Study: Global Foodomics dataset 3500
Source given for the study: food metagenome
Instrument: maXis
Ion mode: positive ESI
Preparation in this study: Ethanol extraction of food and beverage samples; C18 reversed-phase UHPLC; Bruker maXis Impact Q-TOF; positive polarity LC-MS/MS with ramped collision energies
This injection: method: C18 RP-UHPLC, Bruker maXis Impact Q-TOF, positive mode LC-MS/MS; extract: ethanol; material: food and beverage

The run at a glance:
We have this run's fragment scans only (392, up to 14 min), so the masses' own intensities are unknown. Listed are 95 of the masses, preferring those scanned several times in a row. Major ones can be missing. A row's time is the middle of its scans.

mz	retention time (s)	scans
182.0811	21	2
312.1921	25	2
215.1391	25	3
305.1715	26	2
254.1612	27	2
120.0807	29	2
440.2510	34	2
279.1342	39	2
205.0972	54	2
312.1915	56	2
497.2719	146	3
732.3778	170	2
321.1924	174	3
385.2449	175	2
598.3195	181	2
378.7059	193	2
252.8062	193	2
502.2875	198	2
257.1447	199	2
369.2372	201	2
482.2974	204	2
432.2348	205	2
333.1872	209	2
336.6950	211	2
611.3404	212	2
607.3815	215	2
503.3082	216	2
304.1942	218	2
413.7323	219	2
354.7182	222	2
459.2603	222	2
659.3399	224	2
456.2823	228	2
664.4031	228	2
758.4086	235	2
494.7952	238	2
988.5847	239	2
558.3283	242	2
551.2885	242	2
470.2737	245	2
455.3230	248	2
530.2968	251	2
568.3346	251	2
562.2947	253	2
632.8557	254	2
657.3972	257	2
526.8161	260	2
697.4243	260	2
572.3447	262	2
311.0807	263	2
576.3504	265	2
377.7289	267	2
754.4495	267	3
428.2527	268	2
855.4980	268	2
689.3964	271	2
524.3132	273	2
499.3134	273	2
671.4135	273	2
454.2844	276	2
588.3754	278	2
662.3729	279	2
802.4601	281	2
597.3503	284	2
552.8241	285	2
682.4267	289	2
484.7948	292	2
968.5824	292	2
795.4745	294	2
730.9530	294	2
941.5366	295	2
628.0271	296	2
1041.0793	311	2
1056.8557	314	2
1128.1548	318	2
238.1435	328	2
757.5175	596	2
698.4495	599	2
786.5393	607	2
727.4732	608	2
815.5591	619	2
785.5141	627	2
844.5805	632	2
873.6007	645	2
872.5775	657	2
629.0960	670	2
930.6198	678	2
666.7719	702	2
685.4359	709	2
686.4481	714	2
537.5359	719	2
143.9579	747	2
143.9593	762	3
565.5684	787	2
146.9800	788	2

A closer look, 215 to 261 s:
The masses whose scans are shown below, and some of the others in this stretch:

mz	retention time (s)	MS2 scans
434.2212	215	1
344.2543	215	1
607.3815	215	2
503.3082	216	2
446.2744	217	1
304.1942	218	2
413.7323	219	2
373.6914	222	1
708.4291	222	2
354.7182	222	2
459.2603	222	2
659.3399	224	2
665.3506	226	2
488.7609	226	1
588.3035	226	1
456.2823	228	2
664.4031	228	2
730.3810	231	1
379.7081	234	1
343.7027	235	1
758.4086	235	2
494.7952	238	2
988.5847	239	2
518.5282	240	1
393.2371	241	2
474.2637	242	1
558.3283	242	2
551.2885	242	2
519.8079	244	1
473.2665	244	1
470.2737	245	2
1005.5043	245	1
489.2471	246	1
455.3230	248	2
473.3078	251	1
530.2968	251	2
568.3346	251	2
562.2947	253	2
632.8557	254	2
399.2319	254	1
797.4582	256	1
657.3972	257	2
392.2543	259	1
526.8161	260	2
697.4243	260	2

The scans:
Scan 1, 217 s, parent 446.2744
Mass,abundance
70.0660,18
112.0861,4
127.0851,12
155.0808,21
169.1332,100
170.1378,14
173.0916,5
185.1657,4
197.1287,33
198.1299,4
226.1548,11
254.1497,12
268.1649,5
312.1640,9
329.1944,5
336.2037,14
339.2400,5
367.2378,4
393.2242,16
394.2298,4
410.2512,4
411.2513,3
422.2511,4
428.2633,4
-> Small ions: 173.0916 C7H13N2O3+, 70.0660 C4H8N+. No formula scored well. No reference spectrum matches.

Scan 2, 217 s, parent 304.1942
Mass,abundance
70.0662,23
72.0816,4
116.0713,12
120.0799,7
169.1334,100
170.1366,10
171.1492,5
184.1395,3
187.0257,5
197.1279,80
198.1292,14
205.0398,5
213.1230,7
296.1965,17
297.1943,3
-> Small ions: 116.0713 C5H10NO2+. No formula scored well. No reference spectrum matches.

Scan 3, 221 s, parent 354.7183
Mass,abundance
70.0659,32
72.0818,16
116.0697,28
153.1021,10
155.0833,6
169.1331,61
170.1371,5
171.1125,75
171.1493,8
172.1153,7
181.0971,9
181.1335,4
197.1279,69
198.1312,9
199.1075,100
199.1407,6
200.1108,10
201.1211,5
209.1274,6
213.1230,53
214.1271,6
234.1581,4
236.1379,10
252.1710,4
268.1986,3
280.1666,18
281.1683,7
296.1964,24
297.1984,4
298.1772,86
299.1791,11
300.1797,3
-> Small ions: 116.0697 C5H10NO2+, 70.0659 C4H8N+. No formula scored well. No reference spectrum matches.

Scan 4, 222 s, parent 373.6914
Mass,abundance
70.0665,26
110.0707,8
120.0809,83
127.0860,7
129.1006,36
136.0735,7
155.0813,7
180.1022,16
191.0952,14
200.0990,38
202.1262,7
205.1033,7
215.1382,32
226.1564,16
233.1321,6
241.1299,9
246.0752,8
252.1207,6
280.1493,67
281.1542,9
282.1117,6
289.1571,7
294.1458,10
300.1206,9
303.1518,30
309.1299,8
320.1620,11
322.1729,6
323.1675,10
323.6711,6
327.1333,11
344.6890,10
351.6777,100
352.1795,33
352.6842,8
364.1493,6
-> Small ions: 120.0809 C8H10N+, 110.0707 C5H8N3+. No formula scored well. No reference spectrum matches.

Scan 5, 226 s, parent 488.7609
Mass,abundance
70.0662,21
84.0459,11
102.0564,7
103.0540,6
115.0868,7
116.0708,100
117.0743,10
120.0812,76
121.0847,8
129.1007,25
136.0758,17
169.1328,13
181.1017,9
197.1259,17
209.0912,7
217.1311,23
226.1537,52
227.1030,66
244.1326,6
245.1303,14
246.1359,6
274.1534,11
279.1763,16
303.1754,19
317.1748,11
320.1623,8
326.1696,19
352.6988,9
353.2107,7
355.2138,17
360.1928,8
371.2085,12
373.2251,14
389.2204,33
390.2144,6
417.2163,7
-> Small ions: 136.0758 C8H10NO+, 120.0812 C8H10N+, 116.0708 C5H10NO2+, 115.0868 C5H11N2O+, 103.0540 C8H7+. No formula scored well. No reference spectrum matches.

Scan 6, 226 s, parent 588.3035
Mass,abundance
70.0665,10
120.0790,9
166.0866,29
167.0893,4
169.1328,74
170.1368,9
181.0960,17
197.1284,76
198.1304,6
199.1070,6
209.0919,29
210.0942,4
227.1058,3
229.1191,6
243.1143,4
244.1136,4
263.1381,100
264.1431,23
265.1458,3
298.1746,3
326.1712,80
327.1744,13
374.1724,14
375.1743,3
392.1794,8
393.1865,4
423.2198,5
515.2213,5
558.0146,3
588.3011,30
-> [M+H]+ of C29H41N5O8; probably CC(C)C(NC(=O)C1CCCN1)C(=O)NC(CCC(=O)O)C(=O)N1CCCC1C(=O)NC(Cc1ccccc1)C(=O)O or a near isomer. Estimated probability 0.79.
Peak formulas, by exact mass: 166.0866 C9H12NO2+; 169.1328 C9H17N2O+; 197.1284 C10H17N2O2+; 199.1070 C9H15N2O3+; 209.0919 C10H13N2O3+; 229.1191 C10H17N2O4+; 263.1381 C14H19N2O3+; 326.1712 C15H24N3O5+; 423.2198 C27H27N4O+; 588.3011 C29H42N5O8+ (precursor)

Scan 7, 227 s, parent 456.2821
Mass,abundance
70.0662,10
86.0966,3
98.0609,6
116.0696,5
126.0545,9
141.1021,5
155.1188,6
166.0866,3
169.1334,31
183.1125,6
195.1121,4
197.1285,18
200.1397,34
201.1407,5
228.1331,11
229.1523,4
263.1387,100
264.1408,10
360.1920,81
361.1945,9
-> Likely formula C21H37N5O6 ([M+H]+, ion C21H38N5O6+). Estimated probability 0.78.
Peak formulas, by exact mass: 98.0609 C5H8NO+; 126.0545 C6H8NO2+; 141.1021 C7H13N2O+; 155.1188 C8H15N2O+; 169.1334 C9H17N2O+; 183.1125 C9H15N2O2+; 197.1285 C10H17N2O2+; 200.1397 C9H18N3O2+; 228.1331 C10H18N3O3+; 263.1387 C14H19N2O3+; 360.1920 C19H26N3O4+

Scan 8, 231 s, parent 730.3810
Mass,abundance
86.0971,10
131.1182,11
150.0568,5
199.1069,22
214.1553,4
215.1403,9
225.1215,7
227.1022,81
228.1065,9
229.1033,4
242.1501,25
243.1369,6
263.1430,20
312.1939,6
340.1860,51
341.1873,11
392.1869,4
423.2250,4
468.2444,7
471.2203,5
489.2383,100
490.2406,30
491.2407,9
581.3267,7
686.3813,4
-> Small ions: 131.1182 C6H15N2O+, 86.0971 C5H12N+. No formula scored well. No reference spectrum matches.

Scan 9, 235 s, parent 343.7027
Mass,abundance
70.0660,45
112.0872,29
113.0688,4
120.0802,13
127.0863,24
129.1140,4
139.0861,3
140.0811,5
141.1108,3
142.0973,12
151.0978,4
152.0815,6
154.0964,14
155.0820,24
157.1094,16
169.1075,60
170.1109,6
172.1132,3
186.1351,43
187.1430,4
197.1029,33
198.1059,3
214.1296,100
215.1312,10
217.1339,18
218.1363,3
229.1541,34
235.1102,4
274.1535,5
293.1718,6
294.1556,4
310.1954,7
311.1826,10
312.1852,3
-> Small ions: 142.0973 C6H12N3O+, 120.0802 C8H10N+, 70.0660 C4H8N+. No formula scored well. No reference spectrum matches.

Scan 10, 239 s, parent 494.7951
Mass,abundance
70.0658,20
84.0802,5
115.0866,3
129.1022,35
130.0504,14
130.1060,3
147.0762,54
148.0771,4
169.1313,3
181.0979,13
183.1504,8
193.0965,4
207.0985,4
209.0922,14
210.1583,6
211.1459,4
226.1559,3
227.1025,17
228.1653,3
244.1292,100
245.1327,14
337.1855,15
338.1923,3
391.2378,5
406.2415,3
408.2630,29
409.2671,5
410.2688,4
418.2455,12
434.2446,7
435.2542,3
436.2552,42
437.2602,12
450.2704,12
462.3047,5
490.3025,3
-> Small ions: 147.0762 C5H11N2O3+, 130.0504 C5H8NO3+, 84.0802 C5H10N+, 70.0658 C4H8N+. No formula scored well. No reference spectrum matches.

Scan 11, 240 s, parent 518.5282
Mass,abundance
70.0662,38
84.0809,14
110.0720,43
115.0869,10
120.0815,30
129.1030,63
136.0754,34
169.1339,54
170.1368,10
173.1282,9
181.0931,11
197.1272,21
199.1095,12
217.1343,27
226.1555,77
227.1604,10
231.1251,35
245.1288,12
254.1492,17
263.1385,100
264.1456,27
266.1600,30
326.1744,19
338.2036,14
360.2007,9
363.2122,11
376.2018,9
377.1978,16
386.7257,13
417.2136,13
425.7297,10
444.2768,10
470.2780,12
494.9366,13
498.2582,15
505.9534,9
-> Small ions: 169.1339 C9H17N2O+, 129.1030 C6H13N2O+, 120.0815 C8H10N+, 115.0869 C5H11N2O+, 84.0809 C5H10N+. No formula scored well. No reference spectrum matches.

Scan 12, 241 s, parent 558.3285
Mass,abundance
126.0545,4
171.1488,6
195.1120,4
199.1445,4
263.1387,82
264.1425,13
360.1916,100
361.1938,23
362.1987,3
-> [M+H]+ of C29H43N5O6; probably CC(C)C(N)C(=O)NC(C(=O)N1CCCC1C(=O)N1CCCC1C(=O)NC(Cc1ccccc1)C(=O)O)C(C)C or a near isomer. Estimated probability 0.79.
Peak formulas, by exact mass: 126.0545 C6H8NO2+; 171.1488 C9H19N2O+; 199.1445 C10H19N2O2+; 263.1387 C14H19N2O3+; 360.1916 C19H26N3O4+

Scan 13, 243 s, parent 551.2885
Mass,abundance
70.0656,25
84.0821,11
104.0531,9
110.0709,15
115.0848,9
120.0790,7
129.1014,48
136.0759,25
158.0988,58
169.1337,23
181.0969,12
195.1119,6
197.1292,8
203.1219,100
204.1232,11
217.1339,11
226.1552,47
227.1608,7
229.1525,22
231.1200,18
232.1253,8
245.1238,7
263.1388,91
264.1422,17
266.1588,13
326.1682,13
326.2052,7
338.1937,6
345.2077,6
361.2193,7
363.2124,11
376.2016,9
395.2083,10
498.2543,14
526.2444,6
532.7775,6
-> Small ions: 136.0759 C8H10NO+, 110.0709 C5H8N3+, 70.0656 C4H8N+. No formula scored well. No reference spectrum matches.

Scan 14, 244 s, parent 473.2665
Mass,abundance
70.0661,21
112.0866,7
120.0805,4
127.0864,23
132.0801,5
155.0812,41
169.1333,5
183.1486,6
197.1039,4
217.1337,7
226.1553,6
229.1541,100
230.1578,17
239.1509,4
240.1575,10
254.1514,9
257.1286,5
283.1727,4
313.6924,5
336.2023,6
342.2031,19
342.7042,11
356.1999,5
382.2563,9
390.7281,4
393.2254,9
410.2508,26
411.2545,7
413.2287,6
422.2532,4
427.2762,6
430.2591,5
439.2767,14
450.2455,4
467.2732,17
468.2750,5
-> Mass differences fit H2S to 439.2767. Small ions: 132.0801 C9H10N+, 112.0866 C5H10N3+, 70.0661 C4H8N+. No formula scored well. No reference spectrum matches.

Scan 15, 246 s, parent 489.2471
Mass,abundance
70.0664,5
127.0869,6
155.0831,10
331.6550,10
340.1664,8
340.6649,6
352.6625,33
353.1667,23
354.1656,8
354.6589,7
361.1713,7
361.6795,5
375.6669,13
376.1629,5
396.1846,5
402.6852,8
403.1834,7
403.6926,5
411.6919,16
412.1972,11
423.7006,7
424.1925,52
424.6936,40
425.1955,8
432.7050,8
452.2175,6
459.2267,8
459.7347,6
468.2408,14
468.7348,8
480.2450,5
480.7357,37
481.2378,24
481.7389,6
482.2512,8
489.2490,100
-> Small ions: 127.0869 C6H11N2O+. No formula scored well. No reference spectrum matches.

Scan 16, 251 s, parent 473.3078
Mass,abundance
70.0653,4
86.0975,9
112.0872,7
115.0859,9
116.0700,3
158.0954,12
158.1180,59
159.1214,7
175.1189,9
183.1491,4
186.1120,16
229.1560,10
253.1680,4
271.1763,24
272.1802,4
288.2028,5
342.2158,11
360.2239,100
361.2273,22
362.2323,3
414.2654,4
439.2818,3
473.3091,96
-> Small ions: 158.1180 C8H16NO2+, 115.0859 C5H11N2O+. No formula scored well. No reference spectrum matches.

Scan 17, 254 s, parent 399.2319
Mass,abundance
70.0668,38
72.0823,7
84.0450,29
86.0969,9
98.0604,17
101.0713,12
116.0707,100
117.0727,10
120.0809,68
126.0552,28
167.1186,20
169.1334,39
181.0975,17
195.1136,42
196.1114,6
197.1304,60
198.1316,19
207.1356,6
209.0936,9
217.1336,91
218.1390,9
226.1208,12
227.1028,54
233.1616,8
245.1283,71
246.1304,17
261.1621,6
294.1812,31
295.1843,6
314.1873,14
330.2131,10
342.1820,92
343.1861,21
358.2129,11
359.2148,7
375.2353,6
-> Small ions: 167.1186 C9H15N2O+, 126.0552 C6H8NO2+, 120.0809 C8H10N+, 116.0707 C5H10NO2+, 101.0713 C4H9N2O+, 98.0604 C5H8NO+, 86.0969 C5H12N+, 84.0450 C4H6NO+. No formula scored well. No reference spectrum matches.

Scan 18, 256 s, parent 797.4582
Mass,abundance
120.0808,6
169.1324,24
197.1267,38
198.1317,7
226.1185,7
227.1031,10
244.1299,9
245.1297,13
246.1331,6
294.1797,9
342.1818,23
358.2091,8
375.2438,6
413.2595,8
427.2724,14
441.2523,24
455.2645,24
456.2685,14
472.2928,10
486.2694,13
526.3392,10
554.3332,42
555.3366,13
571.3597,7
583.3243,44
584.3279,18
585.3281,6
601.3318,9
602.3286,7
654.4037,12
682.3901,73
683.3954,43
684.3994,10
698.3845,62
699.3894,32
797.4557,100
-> Likely formula C40H60N8O9 ([M+H]+, ion C40H61N8O9+). Estimated probability 0.82.
Peak formulas, by exact mass: 120.0808 C8H10N+; 226.1185 C10H16N3O3+; 245.1297 C14H17N2O2+; 342.1818 C19H24N3O3+; 682.3901 C35H52N7O7+; 683.3954 C39H51N6O5+; 698.3845 C35H52N7O8+; 699.3894 C39H51N6O6+; 797.4557 C40H61N8O9+ (precursor)
Possible structures for C40H60N8O9 [M+H]+ (probability): 12% CC(C)CC(NC(=O)C(Cc1ccccc1)NC(=O)C1CCCN1C(=O)C1CCCN1C(=O)C(N)C(C)C)C(=O)NC(CCC(N)=O)C(=O)N1CCCC1C(=O)O; 88% something else

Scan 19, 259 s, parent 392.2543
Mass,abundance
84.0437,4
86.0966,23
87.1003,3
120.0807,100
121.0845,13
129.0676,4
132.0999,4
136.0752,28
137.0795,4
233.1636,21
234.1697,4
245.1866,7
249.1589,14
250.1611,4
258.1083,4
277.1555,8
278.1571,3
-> [M+H]+ of C21H33N3O4; a weak lead is Phe-Leu-Ile, CCC(C)C(NC(=O)C(CC(C)C)NC(=O)C(N)Cc1ccccc1)C(=O)O or something close to it. Estimated probability 0.52.
Peak formulas, by exact mass: 84.0437 C4H6NO+; 86.0966 C5H12N+; 120.0807 C8H10N+; 136.0752 C8H10NO+; 233.1636 C14H21N2O+; 245.1866 C12H25N2O3+; 249.1589 C14H21N2O2+; 277.1555 C15H21N2O3+

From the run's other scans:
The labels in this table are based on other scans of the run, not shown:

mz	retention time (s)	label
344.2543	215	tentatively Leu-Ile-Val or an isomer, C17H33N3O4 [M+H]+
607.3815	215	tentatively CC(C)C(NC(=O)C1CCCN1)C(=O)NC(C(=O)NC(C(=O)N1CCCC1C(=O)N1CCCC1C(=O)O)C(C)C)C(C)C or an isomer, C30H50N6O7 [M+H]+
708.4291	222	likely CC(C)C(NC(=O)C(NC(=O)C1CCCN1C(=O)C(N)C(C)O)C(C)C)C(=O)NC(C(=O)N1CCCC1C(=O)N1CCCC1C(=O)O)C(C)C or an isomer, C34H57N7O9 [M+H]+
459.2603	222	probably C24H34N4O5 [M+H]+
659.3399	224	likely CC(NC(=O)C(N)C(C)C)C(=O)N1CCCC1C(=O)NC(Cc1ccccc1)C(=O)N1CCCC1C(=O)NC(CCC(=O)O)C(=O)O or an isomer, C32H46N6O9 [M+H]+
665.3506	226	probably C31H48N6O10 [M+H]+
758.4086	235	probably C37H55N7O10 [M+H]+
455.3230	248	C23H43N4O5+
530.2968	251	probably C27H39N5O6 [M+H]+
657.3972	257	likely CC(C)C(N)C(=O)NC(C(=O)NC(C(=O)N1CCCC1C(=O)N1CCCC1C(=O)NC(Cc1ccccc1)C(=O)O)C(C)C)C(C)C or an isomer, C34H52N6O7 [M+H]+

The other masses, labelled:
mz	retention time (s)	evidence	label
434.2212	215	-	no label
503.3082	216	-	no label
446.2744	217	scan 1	no label
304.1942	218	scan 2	no label
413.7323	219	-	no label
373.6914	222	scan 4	no label
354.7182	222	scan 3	no label
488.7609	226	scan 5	no label
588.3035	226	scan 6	likely CC(C)C(NC(=O)C1CCCN1)C(=O)NC(CCC(=O)O)C(=O)N1CCCC1C(=O)NC(Cc1ccccc1)C(=O)O or an isomer, C29H41N5O8 [M+H]+
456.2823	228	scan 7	probably C21H37N5O6 [M+H]+
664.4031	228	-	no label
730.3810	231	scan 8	no label
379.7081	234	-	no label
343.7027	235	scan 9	no label
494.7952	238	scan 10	no label
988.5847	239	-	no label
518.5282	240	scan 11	no label
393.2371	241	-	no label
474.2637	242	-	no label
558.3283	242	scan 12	likely CC(C)C(N)C(=O)NC(C(=O)N1CCCC1C(=O)N1CCCC1C(=O)NC(Cc1ccccc1)C(=O)O)C(C)C or an isomer, C29H43N5O6 [M+H]+
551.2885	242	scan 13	no label
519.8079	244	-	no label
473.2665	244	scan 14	no label
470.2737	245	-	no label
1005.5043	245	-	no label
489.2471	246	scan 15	no label
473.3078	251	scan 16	no label
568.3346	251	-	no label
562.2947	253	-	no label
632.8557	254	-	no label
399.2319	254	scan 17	no label
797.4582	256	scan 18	probably C40H60N8O9 [M+H]+
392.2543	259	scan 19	tentatively Phe-Leu-Ile or an isomer, C21H33N3O4 [M+H]+
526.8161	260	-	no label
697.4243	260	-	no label